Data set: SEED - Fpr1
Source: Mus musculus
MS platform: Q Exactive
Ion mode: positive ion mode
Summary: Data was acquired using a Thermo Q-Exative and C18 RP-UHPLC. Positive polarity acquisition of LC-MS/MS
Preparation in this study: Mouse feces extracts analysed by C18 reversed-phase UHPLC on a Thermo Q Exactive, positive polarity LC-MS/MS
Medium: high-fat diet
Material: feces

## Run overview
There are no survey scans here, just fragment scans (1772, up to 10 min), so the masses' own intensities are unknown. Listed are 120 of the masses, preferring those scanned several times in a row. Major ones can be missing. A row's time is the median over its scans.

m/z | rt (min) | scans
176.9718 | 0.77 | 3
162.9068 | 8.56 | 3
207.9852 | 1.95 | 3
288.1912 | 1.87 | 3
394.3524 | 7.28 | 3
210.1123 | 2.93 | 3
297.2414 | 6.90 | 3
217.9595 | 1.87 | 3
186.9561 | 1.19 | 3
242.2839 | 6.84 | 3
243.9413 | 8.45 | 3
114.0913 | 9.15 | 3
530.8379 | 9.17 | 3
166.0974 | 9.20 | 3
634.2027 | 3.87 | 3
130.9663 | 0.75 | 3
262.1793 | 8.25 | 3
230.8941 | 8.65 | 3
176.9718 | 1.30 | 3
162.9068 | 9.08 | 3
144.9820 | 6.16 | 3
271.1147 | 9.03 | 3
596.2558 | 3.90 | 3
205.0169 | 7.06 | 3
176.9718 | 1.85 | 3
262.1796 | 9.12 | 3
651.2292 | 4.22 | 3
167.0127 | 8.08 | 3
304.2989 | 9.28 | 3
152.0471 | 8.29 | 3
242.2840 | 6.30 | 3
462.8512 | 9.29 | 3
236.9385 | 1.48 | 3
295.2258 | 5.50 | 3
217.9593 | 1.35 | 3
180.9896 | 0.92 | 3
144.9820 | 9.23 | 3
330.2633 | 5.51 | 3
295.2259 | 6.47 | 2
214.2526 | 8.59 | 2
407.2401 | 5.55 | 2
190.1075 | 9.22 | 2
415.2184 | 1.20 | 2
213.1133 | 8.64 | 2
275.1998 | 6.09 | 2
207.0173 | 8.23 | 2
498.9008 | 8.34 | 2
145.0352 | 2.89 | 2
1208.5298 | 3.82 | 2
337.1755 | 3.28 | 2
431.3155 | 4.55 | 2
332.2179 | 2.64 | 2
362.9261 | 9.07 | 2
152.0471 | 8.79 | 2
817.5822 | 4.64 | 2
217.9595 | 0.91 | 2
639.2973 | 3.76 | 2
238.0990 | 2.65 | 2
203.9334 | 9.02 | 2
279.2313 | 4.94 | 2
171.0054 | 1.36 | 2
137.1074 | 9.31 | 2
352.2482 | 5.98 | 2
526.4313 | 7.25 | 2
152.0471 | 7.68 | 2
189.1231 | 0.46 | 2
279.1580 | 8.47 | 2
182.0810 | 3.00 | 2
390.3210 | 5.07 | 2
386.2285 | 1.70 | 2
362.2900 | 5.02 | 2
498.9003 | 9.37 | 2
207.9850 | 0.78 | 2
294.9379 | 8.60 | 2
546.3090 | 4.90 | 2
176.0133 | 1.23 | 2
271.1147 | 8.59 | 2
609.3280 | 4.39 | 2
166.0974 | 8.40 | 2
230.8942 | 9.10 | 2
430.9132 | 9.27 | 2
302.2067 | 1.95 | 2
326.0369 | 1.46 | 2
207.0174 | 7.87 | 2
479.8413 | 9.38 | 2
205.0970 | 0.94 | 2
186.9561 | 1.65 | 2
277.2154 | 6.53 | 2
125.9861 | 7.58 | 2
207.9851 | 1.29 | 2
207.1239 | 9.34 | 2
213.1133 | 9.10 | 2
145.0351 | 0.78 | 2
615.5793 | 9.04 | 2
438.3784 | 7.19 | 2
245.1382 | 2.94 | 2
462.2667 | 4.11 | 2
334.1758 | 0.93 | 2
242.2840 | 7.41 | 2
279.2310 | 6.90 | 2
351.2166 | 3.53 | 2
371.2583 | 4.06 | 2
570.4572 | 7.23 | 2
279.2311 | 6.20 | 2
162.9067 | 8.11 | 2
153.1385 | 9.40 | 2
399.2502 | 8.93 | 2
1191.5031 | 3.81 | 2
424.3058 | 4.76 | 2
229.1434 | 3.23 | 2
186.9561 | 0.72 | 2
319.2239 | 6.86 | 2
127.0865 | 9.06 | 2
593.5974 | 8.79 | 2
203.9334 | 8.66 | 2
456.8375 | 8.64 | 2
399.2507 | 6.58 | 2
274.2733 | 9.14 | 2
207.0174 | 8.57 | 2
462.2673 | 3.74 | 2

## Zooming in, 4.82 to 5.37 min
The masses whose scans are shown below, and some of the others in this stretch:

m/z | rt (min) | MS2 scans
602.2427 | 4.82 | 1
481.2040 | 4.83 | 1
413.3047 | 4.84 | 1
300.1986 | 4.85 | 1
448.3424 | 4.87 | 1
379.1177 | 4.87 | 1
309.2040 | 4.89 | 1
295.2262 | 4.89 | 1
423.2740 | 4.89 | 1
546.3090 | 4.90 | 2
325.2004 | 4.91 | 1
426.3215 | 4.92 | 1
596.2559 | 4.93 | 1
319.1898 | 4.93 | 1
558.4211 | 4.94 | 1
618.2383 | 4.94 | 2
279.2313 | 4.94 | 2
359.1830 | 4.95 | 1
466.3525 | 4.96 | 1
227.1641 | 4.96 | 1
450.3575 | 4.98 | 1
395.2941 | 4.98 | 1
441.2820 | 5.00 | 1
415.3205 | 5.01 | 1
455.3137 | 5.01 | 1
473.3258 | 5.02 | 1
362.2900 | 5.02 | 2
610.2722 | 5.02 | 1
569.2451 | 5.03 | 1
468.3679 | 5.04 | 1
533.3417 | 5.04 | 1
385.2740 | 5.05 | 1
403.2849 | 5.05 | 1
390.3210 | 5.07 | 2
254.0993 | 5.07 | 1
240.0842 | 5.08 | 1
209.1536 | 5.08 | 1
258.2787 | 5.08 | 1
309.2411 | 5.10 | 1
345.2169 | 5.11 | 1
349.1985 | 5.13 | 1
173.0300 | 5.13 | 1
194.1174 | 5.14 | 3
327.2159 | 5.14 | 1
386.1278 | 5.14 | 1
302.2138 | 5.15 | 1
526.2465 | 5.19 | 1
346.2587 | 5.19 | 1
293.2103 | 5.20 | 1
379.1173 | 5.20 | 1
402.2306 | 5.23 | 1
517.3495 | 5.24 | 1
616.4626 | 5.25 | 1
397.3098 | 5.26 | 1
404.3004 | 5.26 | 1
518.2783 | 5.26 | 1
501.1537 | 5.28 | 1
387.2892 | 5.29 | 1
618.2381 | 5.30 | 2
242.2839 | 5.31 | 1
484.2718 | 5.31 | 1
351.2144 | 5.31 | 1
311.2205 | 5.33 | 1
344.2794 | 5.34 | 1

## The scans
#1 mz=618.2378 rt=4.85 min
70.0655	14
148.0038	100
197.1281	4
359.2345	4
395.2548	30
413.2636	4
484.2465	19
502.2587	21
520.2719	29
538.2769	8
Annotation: Tentatively 3-Sulfocholyltaurine, CC(CCC(=O)NCCS(=O)(=O)O)C1CCC2C3C(O)CC4CC(OS(=O)(=O)O)CCC4(C)C3CC(O)C12C or a related isomer (C26H45NO10S2, [M+Na]+). Confidence 0.52. Class: Steroids and steroid derivatives.
Possible structures for C26H45NO10S2 [M+Na]+ (probability):
3-Sulfocholyltaurine, CC(CCC(=O)NCCS(=O)(=O)O)C1CCC2C3C(O)CC4CC(OS(=O)(=O)O)CCC4(C)C3CC(O)C12C, p=14%
CC(CCC(=O)NCCS(=O)(=O)O)C1CCC2C3C(OS(=O)(=O)O)CC4CC(O)CCC4(C)C3CC(O)C12C, p=9%
CC(CCC(=O)NCCS(=O)(=O)O)C1CCC2C3C(OS(=O)(=O)O)C(O)C4CC(O)CCC4(C)C3CCC12C, p=7%
none of these, p=70%
Assigned peaks:
m/z 520.2719 C26H43NNaO6S+ loss of H2O4S
m/z 70.0655 C4H8N+

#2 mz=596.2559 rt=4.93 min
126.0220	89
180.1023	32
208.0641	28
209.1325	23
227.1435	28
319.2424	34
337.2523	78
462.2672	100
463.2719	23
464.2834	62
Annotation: Ion formula C26H46NO10S2+; adduct and structure open. Confidence 0.97. Class: Steroids and steroid derivatives.
Assigned peaks:
m/z 337.2523 C24H33O+
m/z 319.2424 C24H31+
m/z 227.1435 C16H19O+
m/z 209.1325 C16H17+
m/z 208.0641 C7H14NO4S+
m/z 180.1023 C10H14NO2+
m/z 126.0220 C2H8NO3S+

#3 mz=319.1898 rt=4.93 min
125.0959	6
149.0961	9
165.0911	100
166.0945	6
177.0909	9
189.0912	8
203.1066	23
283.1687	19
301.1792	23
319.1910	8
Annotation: Ion formula C19H27O4+; adduct and structure open. Confidence 1.00.
Assigned peaks:
m/z 319.1910 C19H27O4+ precursor
m/z 301.1792 C19H25O3+ loss of H2O
m/z 283.1687 C19H23O2+ loss of 2 H2O
m/z 203.1066 C13H15O2+
m/z 189.0912 C12H13O2+
m/z 177.0909 C11H13O2+
m/z 165.0911 C10H13O2+
m/z 149.0961 C10H13O+
m/z 125.0959 C8H13O+

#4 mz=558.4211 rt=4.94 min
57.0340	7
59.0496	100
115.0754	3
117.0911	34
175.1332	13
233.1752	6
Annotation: PPG (9), CC(O)COC(C)COC(C)COC(C)COC(C)COC(C)COC(C)COC(C)COC(C)CO; C27H56O10, [M+NH4]+. No standard was run. Confidence 0.97. Class: Organooxygen compounds.
Possible structures for C27H56O10 [M+NH4]+ (probability):
PPG (9), CC(O)COC(C)COC(C)COC(C)COC(C)COC(C)COC(C)COC(C)COC(C)CO, p=97%
none of these, p=3%
Assigned peaks:
m/z 233.1752 C12H25O4+
m/z 175.1332 C9H19O3+
m/z 117.0911 C6H13O2+
m/z 59.0496 C3H7O+
m/z 57.0340 C3H5O+

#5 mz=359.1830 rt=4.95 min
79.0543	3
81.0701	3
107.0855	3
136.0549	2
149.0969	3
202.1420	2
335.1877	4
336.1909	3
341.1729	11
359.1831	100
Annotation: Ion formula probably C19H28NaO5+. Confidence 0.76.
Assigned peaks:
m/z 359.1831 C19H28NaO5+ precursor
m/z 341.1729 C19H26NaO4+ loss of H2O
m/z 149.0969 C10H13O+
m/z 107.0855 C8H11+
m/z 81.0701 C6H9+
m/z 79.0543 C6H7+

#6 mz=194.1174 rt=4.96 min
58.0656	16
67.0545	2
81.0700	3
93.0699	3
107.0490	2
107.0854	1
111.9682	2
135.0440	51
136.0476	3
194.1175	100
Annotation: Ion formula C11H16NO2+; adduct and structure open. Confidence 1.00.
Assigned peaks:
m/z 194.1175 C11H16NO2+ precursor
m/z 135.0440 C8H7O2+ loss of C3H9N
m/z 107.0490 C7H7O+ loss of C4H9NO
m/z 93.0699 C7H9+
m/z 81.0700 C6H9+
m/z 67.0545 C5H7+
m/z 58.0656 C3H8N+

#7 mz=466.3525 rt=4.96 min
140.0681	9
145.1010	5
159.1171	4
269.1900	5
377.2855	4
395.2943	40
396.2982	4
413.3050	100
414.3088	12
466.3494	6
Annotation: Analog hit: trihydroxycholestanoic acid | CC(CCCC(C)C1CCC2C3C(O)CC4CC(O)CCC4(C)C3CC(O)C12C)C(=O)O | [M+NH4]+ | delta -2.0157 | -H2. Ion C27H48NO5+, neutral C27H44O5. Most simply two fewer hydrogens (one more ring or double bond), position undetermined. The link is tentative.
Assigned peaks:
m/z 466.3494 C27H48NO5+ precursor
m/z 413.3050 C27H41O3+ loss of 2 H2O + NH3
m/z 395.2943 C27H39O2+
m/z 159.1171 C12H15+
m/z 145.1010 C11H13+

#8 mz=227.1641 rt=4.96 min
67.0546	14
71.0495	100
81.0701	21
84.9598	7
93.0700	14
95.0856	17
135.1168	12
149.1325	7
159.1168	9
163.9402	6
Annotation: Ion formula C13H23O3+; adduct and structure open. Confidence 1.00.
Assigned peaks:
m/z 159.1168 C12H15+
m/z 149.1325 C11H17+ loss of C2H6O3
m/z 135.1168 C10H15+ loss of C3H8O3
m/z 95.0856 C7H11+
m/z 93.0700 C7H9+
m/z 81.0701 C6H9+
m/z 71.0495 C4H7O+
m/z 67.0546 C5H7+

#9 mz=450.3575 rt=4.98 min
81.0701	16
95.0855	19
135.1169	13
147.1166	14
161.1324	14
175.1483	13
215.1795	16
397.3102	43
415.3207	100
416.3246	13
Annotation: Ion formula C27H48NO4+; adduct and structure open. Confidence 0.99. Class: Steroids and steroid derivatives.
Assigned peaks:
m/z 415.3207 C27H43O3+ loss of H2O + NH3
m/z 397.3102 C27H41O2+ loss of 2 H2O + NH3
m/z 215.1795 C16H23+
m/z 175.1483 C13H19+
m/z 161.1324 C12H17+
m/z 147.1166 C11H15+
m/z 135.1169 C10H15+
m/z 95.0855 C7H11+
m/z 81.0701 C6H9+

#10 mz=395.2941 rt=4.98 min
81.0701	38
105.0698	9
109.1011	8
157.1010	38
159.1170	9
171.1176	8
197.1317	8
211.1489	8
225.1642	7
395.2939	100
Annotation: Ion formula C27H39O2+; adduct and structure open. Confidence 1.00. Class: Steroids and steroid derivatives.
Assigned peaks:
m/z 395.2939 C27H39O2+ precursor
m/z 225.1642 C17H21+
m/z 211.1489 C16H19+
m/z 197.1317 C15H17+
m/z 171.1176 C13H15+
m/z 159.1170 C12H15+
m/z 157.1010 C12H13+
m/z 109.1011 C8H13+
m/z 105.0698 C8H9+
m/z 81.0701 C6H9+

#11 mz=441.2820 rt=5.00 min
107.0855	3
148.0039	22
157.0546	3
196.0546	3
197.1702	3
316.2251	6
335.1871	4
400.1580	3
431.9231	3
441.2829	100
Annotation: Small ions: 107.0855 C8H11+. Formula: undetermined. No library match.

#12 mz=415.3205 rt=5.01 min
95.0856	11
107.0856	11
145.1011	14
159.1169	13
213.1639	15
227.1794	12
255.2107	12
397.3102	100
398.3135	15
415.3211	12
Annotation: Ion formula C27H43O3+; adduct and structure open. Confidence 1.00. Class: Steroids and steroid derivatives.
Assigned peaks:
m/z 415.3211 C27H43O3+ precursor
m/z 397.3102 C27H41O2+ loss of H2O
m/z 255.2107 C19H27+
m/z 227.1794 C17H23+
m/z 213.1639 C16H21+
m/z 159.1169 C12H15+
m/z 145.1011 C11H13+
m/z 107.0856 C8H11+
m/z 95.0856 C7H11+

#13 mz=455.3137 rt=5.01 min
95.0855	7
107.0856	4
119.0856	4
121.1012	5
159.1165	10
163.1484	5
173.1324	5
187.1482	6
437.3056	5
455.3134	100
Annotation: Ion formula C29H43O4+; adduct and structure open. Confidence 1.00.
Assigned peaks:
m/z 455.3134 C29H43O4+ precursor
m/z 437.3056 C29H41O3+ loss of H2O
m/z 187.1482 C14H19+
m/z 173.1324 C13H17+
m/z 163.1484 C12H19+
m/z 159.1165 C12H15+
m/z 121.1012 C9H13+
m/z 119.0856 C9H11+
m/z 107.0856 C8H11+
m/z 95.0855 C7H11+

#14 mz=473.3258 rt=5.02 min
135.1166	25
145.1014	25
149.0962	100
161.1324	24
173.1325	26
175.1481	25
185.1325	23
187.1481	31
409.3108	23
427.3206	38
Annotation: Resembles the [M+H-H2O]+ spectrum of Asiatic Acid (CC1CCC2(C(=O)O)CCC3(C)C(=CCC4C5(C)CC(O)C(O)C(C)(CO)C5CCC43C)C2C1C, m/z 471.3469); the precursor differs by +O -CH2. Ion formula C29H45O5+. The formula is firmer than the structure.
Assigned peaks:
m/z 427.3206 C28H43O3+ loss of CH2O2
m/z 409.3108 C28H41O2+ loss of CH2O2 + H2O
m/z 187.1481 C14H19+
m/z 175.1481 C13H19+
m/z 173.1325 C13H17+
m/z 161.1324 C12H17+
m/z 149.0962 C10H13O+
m/z 145.1014 C11H13+
m/z 135.1166 C10H15+

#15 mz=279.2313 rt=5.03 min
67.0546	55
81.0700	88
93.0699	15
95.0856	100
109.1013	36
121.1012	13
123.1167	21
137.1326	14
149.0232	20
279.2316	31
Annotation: Ion formula C18H31O2+; adduct and structure open. Confidence 1.00. Class: Fatty Acyls.
Assigned peaks:
m/z 279.2316 C18H31O2+ precursor
m/z 137.1326 C10H17+
m/z 123.1167 C9H15+
m/z 121.1012 C9H13+
m/z 109.1013 C8H13+
m/z 95.0856 C7H11+
m/z 93.0699 C7H9+
m/z 81.0700 C6H9+
m/z 67.0546 C5H7+

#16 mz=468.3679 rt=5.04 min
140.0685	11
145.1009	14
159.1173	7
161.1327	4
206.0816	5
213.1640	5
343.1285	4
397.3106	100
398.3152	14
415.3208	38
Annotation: Tentative: trihydroxycholestanoic acid (C27H46O5, [M+NH4]+), CC(CCCC(C)C1CCC2C3C(O)CC4CC(O)CCC4(C)C3CC(O)C12C)C(=O)O, or a close isomer. Compound class: Steroids and steroid derivatives.
Assigned peaks:
m/z 415.3208 C27H43O3+ loss of 2 H2O + NH3
m/z 397.3106 C27H41O2+
m/z 213.1640 C16H21+
m/z 161.1327 C12H17+
m/z 159.1173 C12H15+
m/z 145.1009 C11H13+

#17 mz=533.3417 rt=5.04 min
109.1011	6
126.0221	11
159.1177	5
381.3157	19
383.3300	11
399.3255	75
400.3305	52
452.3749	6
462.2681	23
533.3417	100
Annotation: Ion formula probably C29H50NaO7+. A better scan would help confirm this. Confidence 0.52.
Assigned peaks:
m/z 533.3417 C29H50NaO7+ precursor
m/z 399.3255 C27H43O2+
m/z 383.3300 C27H43O+
m/z 381.3157 C27H41O+
m/z 159.1177 C12H15+
m/z 109.1011 C8H13+

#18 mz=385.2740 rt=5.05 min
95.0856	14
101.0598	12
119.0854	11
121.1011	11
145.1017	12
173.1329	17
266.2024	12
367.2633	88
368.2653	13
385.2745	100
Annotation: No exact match. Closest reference: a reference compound, CC(CCC(=O)O)C1CCC2(O)C3C(O)CC4CC(O)CCC4(C)C3CCC12C ([M+H-2H2O]+ 373.2737), shifted by +12.0000 (+C). Ion formula C25H37O3+. The scaffold is a hypothesis.
Assigned peaks:
m/z 385.2745 C25H37O3+ precursor
m/z 367.2633 C25H35O2+ loss of H2O
m/z 266.2024 C20H26+•
m/z 173.1329 C13H17+
m/z 145.1017 C11H13+
m/z 121.1011 C9H13+
m/z 119.0854 C9H11+
m/z 95.0856 C7H11+

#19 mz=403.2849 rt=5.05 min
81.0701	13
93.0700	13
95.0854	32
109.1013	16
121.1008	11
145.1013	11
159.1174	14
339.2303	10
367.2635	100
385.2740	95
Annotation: Ion formula probably C25H39O4+. Confidence 0.89. Class: Steroids and steroid derivatives.
Assigned peaks:
m/z 385.2740 C25H37O3+ loss of H2O
m/z 367.2635 C25H35O2+ loss of 2 H2O
m/z 159.1174 C12H15+
m/z 145.1013 C11H13+
m/z 121.1008 C9H13+
m/z 109.1013 C8H13+
m/z 95.0854 C7H11+
m/z 93.0700 C7H9+
m/z 81.0701 C6H9+

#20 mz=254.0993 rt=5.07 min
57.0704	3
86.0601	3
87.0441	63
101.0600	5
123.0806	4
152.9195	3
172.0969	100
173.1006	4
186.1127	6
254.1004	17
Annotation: [M+Na]+ of C10H17NO5; best candidate, uncertain: 2-[acetyl(2-acetyloxyethyl)amino]ethyl acetate, CC(=O)OCCN(CCOC(C)=O)C(C)=O. Confidence 0.65. Class: Carboxylic acids and derivatives.
Possible structures for C10H17NO5 [M+Na]+ (probability):
2-[acetyl(2-acetyloxyethyl)amino]ethyl acetate, CC(=O)OCCN(CCOC(C)=O)C(C)=O, p=65%
none of these, p=35%
Assigned peaks:
m/z 254.1004 C10H17NNaO5+ precursor
m/z 186.1127 C9H16NO3+ loss of CHNaO2
m/z 172.0969 C8H14NO3+ loss of C2H3NaO2
m/z 101.0600 C5H9O2+
m/z 87.0441 C4H7O2+

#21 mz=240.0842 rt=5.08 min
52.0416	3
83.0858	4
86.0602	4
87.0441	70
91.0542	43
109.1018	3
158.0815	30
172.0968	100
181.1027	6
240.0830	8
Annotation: Ion formula probably C9H15NNaO5+. Another ion of the same compound would help confirm this. Confidence 0.85.
Assigned peaks:
m/z 240.0830 C9H15NNaO5+ precursor
m/z 172.0968 C8H14NO3+ loss of CHNaO2
m/z 158.0815 C7H12NO3+ loss of C2H3NaO2
m/z 91.0542 C7H7+
m/z 87.0441 C4H7O2+
m/z 86.0602 C4H8NO+

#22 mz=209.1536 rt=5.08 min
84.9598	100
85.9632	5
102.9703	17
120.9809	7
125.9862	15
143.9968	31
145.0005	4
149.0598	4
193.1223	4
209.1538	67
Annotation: Ion formula C13H21O2+; adduct and structure open. Another ion of the same compound would help confirm this. Much of the strong signal is not assigned to this ion.

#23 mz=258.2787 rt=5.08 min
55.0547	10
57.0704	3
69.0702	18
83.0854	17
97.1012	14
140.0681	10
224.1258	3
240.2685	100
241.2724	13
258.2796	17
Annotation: Likely formula C16H35NO ([M+H]+, ion C16H36NO+). Confidence 0.98.
Possible structures for C16H35NO [M+H]+ (probability):
1-aminohexadecan-2-ol, CCCCCCCCCCCCCCC(O)CN, p=22%
CCCCCCCCCCCCC(O)CCCN (in silico), p=3%
none of these, p=75%
Assigned peaks:
m/z 258.2796 C16H36NO+ precursor
m/z 240.2685 C16H34N+ loss of H2O
m/z 97.1012 C7H13+
m/z 83.0854 C6H11+
m/z 69.0702 C5H9+
m/z 55.0547 C4H7+

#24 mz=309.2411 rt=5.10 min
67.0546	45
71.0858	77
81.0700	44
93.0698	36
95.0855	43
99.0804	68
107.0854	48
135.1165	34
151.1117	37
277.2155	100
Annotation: A weak lead: FA 18:3;O methyl ester, C19H32O3, [M+H]+. Confidence 0.62.
Assigned peaks:
m/z 277.2155 C18H29O2+ loss of CH4O
m/z 151.1117 C10H15O+
m/z 135.1165 C10H15+
m/z 107.0854 C8H11+
m/z 99.0804 C6H11O+
m/z 95.0855 C7H11+
m/z 93.0698 C7H9+
m/z 81.0700 C6H9+
m/z 71.0858 C5H11+
m/z 67.0546 C5H7+

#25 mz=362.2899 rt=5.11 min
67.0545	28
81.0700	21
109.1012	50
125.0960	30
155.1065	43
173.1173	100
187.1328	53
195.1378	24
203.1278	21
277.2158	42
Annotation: Likely formula C19H36O5 ([M+NH4]+, ion C19H40NO5+). Confidence 0.98. Class: Fatty Acyls.
Assigned peaks:
m/z 277.2158 C18H29O2+
m/z 203.1278 C10H19O4+
m/z 195.1378 C12H19O2+
m/z 187.1328 C10H19O3+
m/z 173.1173 C9H17O3+
m/z 155.1065 C9H15O2+
m/z 125.0960 C8H13O+
m/z 109.1012 C8H13+
m/z 81.0700 C6H9+
m/z 67.0545 C5H7+

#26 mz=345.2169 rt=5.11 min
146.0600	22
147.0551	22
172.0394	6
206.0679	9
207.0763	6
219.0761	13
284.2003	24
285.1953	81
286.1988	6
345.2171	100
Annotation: Likely formula C20H28N2O3 ([M+H]+, ion C20H29N2O3+). Confidence 0.85.
Assigned peaks:
m/z 345.2171 C20H29N2O3+ precursor
m/z 285.1953 C18H25N2O+ loss of C2H4O2
m/z 284.2003 C19H26NO+ loss of CH3NO2
m/z 219.0761 C11H11N2O3+
m/z 207.0763 C10H11N2O3+
m/z 206.0679 C10H10N2O3+•
m/z 172.0394 C10H6NO2+
m/z 147.0551 C8H7N2O+
m/z 146.0600 C9H8NO+

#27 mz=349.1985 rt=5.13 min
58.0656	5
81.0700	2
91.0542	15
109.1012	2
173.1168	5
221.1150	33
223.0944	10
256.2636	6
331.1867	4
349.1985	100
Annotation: Likely formula C18H30O5 ([M+Na]+, ion C18H30NaO5+). Confidence 0.97.
Assigned peaks:
m/z 349.1985 C18H30NaO5+ precursor
m/z 331.1867 C18H28NaO4+ loss of H2O
m/z 223.0944 C10H16NaO4+
m/z 221.1150 C11H18NaO3+
m/z 173.1168 C9H17O3+
m/z 109.1012 C8H13+
m/z 91.0542 C7H7+
m/z 81.0700 C6H9+

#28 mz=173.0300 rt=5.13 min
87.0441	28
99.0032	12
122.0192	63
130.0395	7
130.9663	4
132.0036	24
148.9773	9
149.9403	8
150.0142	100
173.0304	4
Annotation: Formula: undetermined. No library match.

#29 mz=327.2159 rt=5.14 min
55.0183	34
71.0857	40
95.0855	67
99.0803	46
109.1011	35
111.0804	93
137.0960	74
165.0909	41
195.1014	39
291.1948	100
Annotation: Elutes with scan 27, and together they fit one molecule, C18H30O5, as [M+Na]+ there and [M+H]+ here. So this ion is probably C18H31O5+.
Assigned peaks:
m/z 291.1948 C18H27O3+ loss of 2 H2O
m/z 195.1014 C11H15O3+
m/z 165.0909 C10H13O2+
m/z 137.0960 C9H13O+
m/z 111.0804 C7H11O+
m/z 109.1011 C8H13+
m/z 99.0803 C6H11O+
m/z 95.0855 C7H11+
m/z 71.0857 C5H11+
m/z 55.0183 C3H3O+

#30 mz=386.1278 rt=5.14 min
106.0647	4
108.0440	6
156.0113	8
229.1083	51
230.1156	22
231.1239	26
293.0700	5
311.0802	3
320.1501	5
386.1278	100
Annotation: Level 3: related to the [M+H]+ ion of Sulfapyrazole, Cc1cc(NS(=O)(=O)c2ccc(N)cc2)n(-c2ccccc2)n1, with +C2H3NO (+57.0215 Da). That gives C18H19N5O3S ([M+H]+). The link is tentative.
Assigned peaks:
m/z 386.1278 C18H20N5O3S+ precursor
m/z 293.0700 C12H13N4O3S+ loss of C6H7N
m/z 231.1239 C12H15N4O+
m/z 230.1156 C12H14N4O+•
m/z 229.1083 C12H13N4O+
m/z 156.0113 C6H6NO2S+
m/z 108.0440 C6H6NO+
m/z 106.0647 C7H8N+

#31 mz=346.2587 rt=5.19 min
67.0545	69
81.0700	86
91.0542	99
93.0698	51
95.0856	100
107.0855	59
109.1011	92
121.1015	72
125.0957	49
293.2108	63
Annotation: Ion formula C18H36NO5+; adduct and structure open. Confidence 1.00.
Assigned peaks:
m/z 293.2108 C18H29O3+ loss of 2 H2O + NH3
m/z 125.0957 C8H13O+
m/z 121.1015 C9H13+
m/z 109.1011 C8H13+
m/z 107.0855 C8H11+
m/z 95.0856 C7H11+
m/z 93.0698 C7H9+
m/z 91.0542 C7H7+
m/z 81.0700 C6H9+
m/z 67.0545 C5H7+

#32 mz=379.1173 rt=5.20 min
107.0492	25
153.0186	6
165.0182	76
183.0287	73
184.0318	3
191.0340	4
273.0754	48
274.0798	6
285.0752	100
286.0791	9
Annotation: Ion formula C22H19O6+; adduct and structure open. Confidence 1.00. Class: Diarylheptanoids.
Assigned peaks:
m/z 285.0752 C16H13O5+ loss of C6H6O
m/z 273.0754 C15H13O5+
m/z 191.0340 C10H7O4+
m/z 183.0287 C8H7O5+
m/z 165.0182 C8H5O4+
m/z 153.0186 C7H5O4+
m/z 107.0492 C7H7O+

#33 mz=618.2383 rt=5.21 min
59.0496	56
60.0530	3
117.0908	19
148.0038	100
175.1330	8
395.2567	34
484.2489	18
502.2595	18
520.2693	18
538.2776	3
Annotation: Likely formula C26H45NO10S2 ([M+Na]+, ion C26H45NNaO10S2+). Confidence 0.98. Class: Steroids and steroid derivatives.
Assigned peaks:
m/z 520.2693 C26H43NNaO6S+ loss of H2O4S
m/z 502.2595 C25H42O8S+•
m/z 484.2489 C25H40O7S+•
m/z 175.1330 C9H19O3+
m/z 117.0908 C6H13O2+
m/z 59.0496 C3H7O+

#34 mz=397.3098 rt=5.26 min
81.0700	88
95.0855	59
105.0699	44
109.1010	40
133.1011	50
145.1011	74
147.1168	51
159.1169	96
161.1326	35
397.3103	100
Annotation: Ion formula C27H41O2+; adduct and structure open. Confidence 1.00. Class: Steroids and steroid derivatives.
Possible structures (probability):
3beta,7alpha-Dihydroxy-5-cholestenoate, CC(CCCC(C)C1CCC2C3C(O)C=C4CC(O)CCC4(C)C3CCC12C)C(=O)O as [M+H-2H2O]+, p=22%
CC(CCCC(C)C1CCC2C3C=CC4=CC(O)CCC4(C)C3CCC12C)C(=O)O as [M+H-H2O]+, p=4%
3beta,4beta-dihydroxycholest-5-en-26-oate, CC(CCCC(C)C1CCC2C3CC=C4C(O)C(O)CCC4(C)C3CCC12C)C(=O)O as [M+H-2H2O]+, p=4%
none of these, p=70%
Assigned peaks:
m/z 397.3103 C27H41O2+ precursor
m/z 161.1326 C12H17+
m/z 159.1169 C12H15+
m/z 147.1168 C11H15+
m/z 145.1011 C11H13+
m/z 133.1011 C10H13+
m/z 109.1010 C8H13+
m/z 105.0699 C8H9+
m/z 95.0855 C7H11+
m/z 81.0700 C6H9+

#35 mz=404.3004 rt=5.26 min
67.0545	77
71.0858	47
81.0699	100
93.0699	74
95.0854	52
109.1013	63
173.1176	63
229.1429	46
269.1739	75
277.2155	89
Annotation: Likely formula C21H38O6 ([M+NH4]+, ion C21H42NO6+). Confidence 0.96.
Assigned peaks:
m/z 277.2155 C18H29O2+
m/z 229.1429 C12H21O4+
m/z 173.1176 C9H17O3+
m/z 109.1013 C8H13+
m/z 95.0854 C7H11+
m/z 93.0699 C7H9+
m/z 81.0699 C6H9+
m/z 71.0858 C5H11+
m/z 67.0545 C5H7+

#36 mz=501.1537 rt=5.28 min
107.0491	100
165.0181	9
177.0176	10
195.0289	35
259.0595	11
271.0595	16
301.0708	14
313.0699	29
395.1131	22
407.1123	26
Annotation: Likely formula C29H24O8 ([M+H]+, ion C29H25O8+). Confidence 0.97. Class: Diarylheptanoids.
Possible structures for C29H24O8 [M+H]+ (probability):
gericudranin D, O=C1c2c(O)c(Cc3ccc(O)cc3)c(O)c(Cc3ccc(O)cc3)c2OC(c2ccc(O)cc2)C1O, p=13%
none of these, p=87%
Assigned peaks:
m/z 407.1123 C23H19O7+ loss of C6H6O
m/z 395.1131 C22H19O7+
m/z 313.0699 C17H13O6+
m/z 301.0708 C16H13O6+
m/z 271.0595 C15H11O5+
m/z 259.0595 C14H11O5+
m/z 195.0289 C9H7O5+
m/z 177.0176 C9H5O4+
m/z 165.0181 C8H5O4+
m/z 107.0491 C7H7O+

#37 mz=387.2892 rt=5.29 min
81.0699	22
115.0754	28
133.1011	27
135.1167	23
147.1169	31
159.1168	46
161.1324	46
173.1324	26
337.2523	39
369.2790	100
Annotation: Ion formula C25H39O3+; adduct and structure open. Confidence 1.00. Class: Steroids and steroid derivatives.
Assigned peaks:
m/z 369.2790 C25H37O2+ loss of H2O
m/z 337.2523 C24H33O+
m/z 173.1324 C13H17+
m/z 161.1324 C12H17+
m/z 159.1168 C12H15+
m/z 147.1169 C11H15+
m/z 135.1167 C10H15+
m/z 133.1011 C10H13+
m/z 115.0754 C6H11O2+
m/z 81.0699 C6H9+

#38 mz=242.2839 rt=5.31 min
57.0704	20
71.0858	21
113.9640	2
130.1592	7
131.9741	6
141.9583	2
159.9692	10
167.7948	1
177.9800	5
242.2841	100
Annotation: Ion formula C16H36N+; adduct and structure open. Confidence 1.00. Class: Organonitrogen compounds.
Assigned peaks:
m/z 242.2841 C16H36N+ precursor
m/z 130.1592 C8H20N+
m/z 71.0858 C5H11+
m/z 57.0704 C4H9+

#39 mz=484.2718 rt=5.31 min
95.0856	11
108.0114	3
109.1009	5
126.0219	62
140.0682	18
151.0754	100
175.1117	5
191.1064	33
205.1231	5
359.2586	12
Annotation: Likely formula C25H41NO6S ([M+H]+, ion C25H42NO6S+). Confidence 0.97. Class: Prenol lipids.
Possible structures for C25H41NO6S [M+H]+ (probability):
Cc1c(O)cc2c(c1C)OC(C)(CCCC(C)CCCC(C)C(=O)NCCS(=O)(=O)O)CC2 (in silico), p=20%
none of these, p=80%
Assigned peaks:
m/z 359.2586 C23H35O3+
m/z 205.1231 C13H17O2+
m/z 191.1064 C12H15O2+
m/z 175.1117 C12H15O+
m/z 151.0754 C9H11O2+
m/z 126.0219 C2H8NO3S+
m/z 109.1009 C8H13+
m/z 95.0856 C7H11+

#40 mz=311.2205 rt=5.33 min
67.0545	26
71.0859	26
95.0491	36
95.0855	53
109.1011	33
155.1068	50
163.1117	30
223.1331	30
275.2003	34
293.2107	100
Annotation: Ion formula C18H31O4+; adduct and structure open. Confidence 1.00.
Assigned peaks:
m/z 293.2107 C18H29O3+ loss of H2O
m/z 275.2003 C18H27O2+ loss of 2 H2O
m/z 223.1331 C13H19O3+ loss of C5H12O
m/z 163.1117 C11H15O+
m/z 155.1068 C9H15O2+
m/z 109.1011 C8H13+
m/z 95.0855 C7H11+
m/z 95.0491 C6H7O+
m/z 71.0859 C5H11+
m/z 67.0545 C5H7+

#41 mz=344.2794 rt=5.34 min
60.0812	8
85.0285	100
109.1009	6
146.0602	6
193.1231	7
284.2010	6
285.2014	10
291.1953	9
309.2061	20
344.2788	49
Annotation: Ion formula C19H38NO4+; adduct and structure open. Confidence 0.99. Class: Fatty Acyls.
Assigned peaks:
m/z 344.2788 C19H38NO4+ precursor
m/z 109.1009 C8H13+
m/z 85.0285 C4H5O2+
m/z 60.0812 C3H10N+

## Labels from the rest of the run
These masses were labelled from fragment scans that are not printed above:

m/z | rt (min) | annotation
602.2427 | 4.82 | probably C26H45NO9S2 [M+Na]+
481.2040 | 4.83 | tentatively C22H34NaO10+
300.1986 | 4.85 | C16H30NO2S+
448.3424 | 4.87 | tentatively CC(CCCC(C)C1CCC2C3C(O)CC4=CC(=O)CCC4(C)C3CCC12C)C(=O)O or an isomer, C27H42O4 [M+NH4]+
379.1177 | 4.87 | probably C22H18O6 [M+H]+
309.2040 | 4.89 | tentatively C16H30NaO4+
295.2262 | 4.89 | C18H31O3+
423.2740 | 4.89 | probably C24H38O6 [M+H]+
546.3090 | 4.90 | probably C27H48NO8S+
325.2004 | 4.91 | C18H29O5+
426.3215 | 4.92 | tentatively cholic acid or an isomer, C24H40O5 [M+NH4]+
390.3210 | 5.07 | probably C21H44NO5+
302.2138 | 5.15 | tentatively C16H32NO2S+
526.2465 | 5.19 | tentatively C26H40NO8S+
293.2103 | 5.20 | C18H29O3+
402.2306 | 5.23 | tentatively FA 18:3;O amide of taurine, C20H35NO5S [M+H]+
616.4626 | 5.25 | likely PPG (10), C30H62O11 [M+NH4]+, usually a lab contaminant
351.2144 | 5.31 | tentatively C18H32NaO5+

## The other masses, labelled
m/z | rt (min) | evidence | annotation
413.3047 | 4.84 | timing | probably [M+H-H2O]+ of the molecule that gives 448.3424 (C27H42O4)
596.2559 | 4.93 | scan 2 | C26H46NO10S2+
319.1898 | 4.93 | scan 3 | C19H27O4+
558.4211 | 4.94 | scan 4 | PPG (9), C27H56O10 [M+NH4]+, usually a lab contaminant
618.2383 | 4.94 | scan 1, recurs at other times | tentatively 3-Sulfocholyltaurine or an isomer, C26H45NO10S2 [M+Na]+ (perhaps background, or a peak's tail)
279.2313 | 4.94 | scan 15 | C18H31O2+
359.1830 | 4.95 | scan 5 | tentatively C19H28NaO5+
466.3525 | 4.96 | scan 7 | probably C27H44O5 [M+NH4]+
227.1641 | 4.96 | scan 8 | C13H23O3+
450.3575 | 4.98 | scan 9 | C27H48NO4+
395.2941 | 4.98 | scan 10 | C27H39O2+
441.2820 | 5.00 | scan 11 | unknown
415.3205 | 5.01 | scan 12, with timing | probably [M+H-2H2O]+ of the molecule that gives 468.3679 (tentatively trihydroxycholestanoic acid or an isomer)
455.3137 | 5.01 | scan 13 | C29H43O4+
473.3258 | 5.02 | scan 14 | C29H45O5+
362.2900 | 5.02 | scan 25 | probably C19H36O5 [M+NH4]+
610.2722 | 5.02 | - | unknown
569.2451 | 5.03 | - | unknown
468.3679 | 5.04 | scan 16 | tentatively trihydroxycholestanoic acid or an isomer, C27H46O5 [M+NH4]+
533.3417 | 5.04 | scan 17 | tentatively C29H50NaO7+
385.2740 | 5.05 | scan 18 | C25H37O3+
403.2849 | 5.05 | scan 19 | tentatively C25H39O4+
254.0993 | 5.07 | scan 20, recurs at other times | tentatively 2-[acetyl(2-acetyloxyethyl)amino]ethyl acetate, C10H17NO5 [M+Na]+, usually a lab contaminant (perhaps background, or a peak's tail)
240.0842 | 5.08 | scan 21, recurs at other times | tentatively C9H15NNaO5+ (perhaps background, or a peak's tail)
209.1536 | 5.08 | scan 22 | probably C13H21O2+ (the spectrum may be mixed)
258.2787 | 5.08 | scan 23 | probably C16H35NO [M+H]+
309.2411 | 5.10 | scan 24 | tentatively FA 18:3;O methyl ester, C19H32O3 [M+H]+
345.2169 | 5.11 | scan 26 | probably C20H28N2O3 [M+H]+
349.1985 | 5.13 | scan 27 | probably C18H30O5 [M+Na]+
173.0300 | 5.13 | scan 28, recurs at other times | unknown (perhaps background, or a peak's tail)
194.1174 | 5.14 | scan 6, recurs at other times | C11H16NO2+ (perhaps background, or a peak's tail)
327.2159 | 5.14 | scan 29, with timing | probably [M+H]+ of the molecule that gives 349.1985 (C18H30O5)
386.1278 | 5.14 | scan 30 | probably C18H19N5O3S [M+H]+
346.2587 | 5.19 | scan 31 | C18H36NO5+
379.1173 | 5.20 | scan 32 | C22H19O6+
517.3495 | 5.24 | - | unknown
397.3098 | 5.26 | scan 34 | C27H41O2+
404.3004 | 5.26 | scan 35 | probably C21H38O6 [M+NH4]+
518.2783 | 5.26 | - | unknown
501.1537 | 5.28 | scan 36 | probably C29H24O8 [M+H]+
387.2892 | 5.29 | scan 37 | C25H39O3+
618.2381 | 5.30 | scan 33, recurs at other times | probably C26H45NO10S2 [M+Na]+ (perhaps background, or a peak's tail)
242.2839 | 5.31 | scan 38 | C16H36N+
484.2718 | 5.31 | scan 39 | probably C25H41NO6S [M+H]+
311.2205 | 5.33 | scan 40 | C18H31O4+
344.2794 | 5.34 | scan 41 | C19H38NO4+

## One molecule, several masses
- At 4.87 min, 2 masses probably come from one molecule, tentatively CC(CCCC(C)C1CCC2C3C(O)CC4=CC(=O)CCC4(C)C3CCC12C)C(=O)O or an isomer (C27H42O4): 448.3424 [M+NH4]+ and 413.3047 [M+H-H2O]+.
- At 5.04 min, 2 masses probably come from one molecule, tentatively trihydroxycholestanoic acid or an isomer (C27H46O5): 468.3679 [M+NH4]+ and 415.3205 [M+H-2H2O]+.
- At 5.13 min, 2 masses probably come from one molecule, C18H30O5: 349.1985 [M+Na]+ and 327.2159 [M+H]+.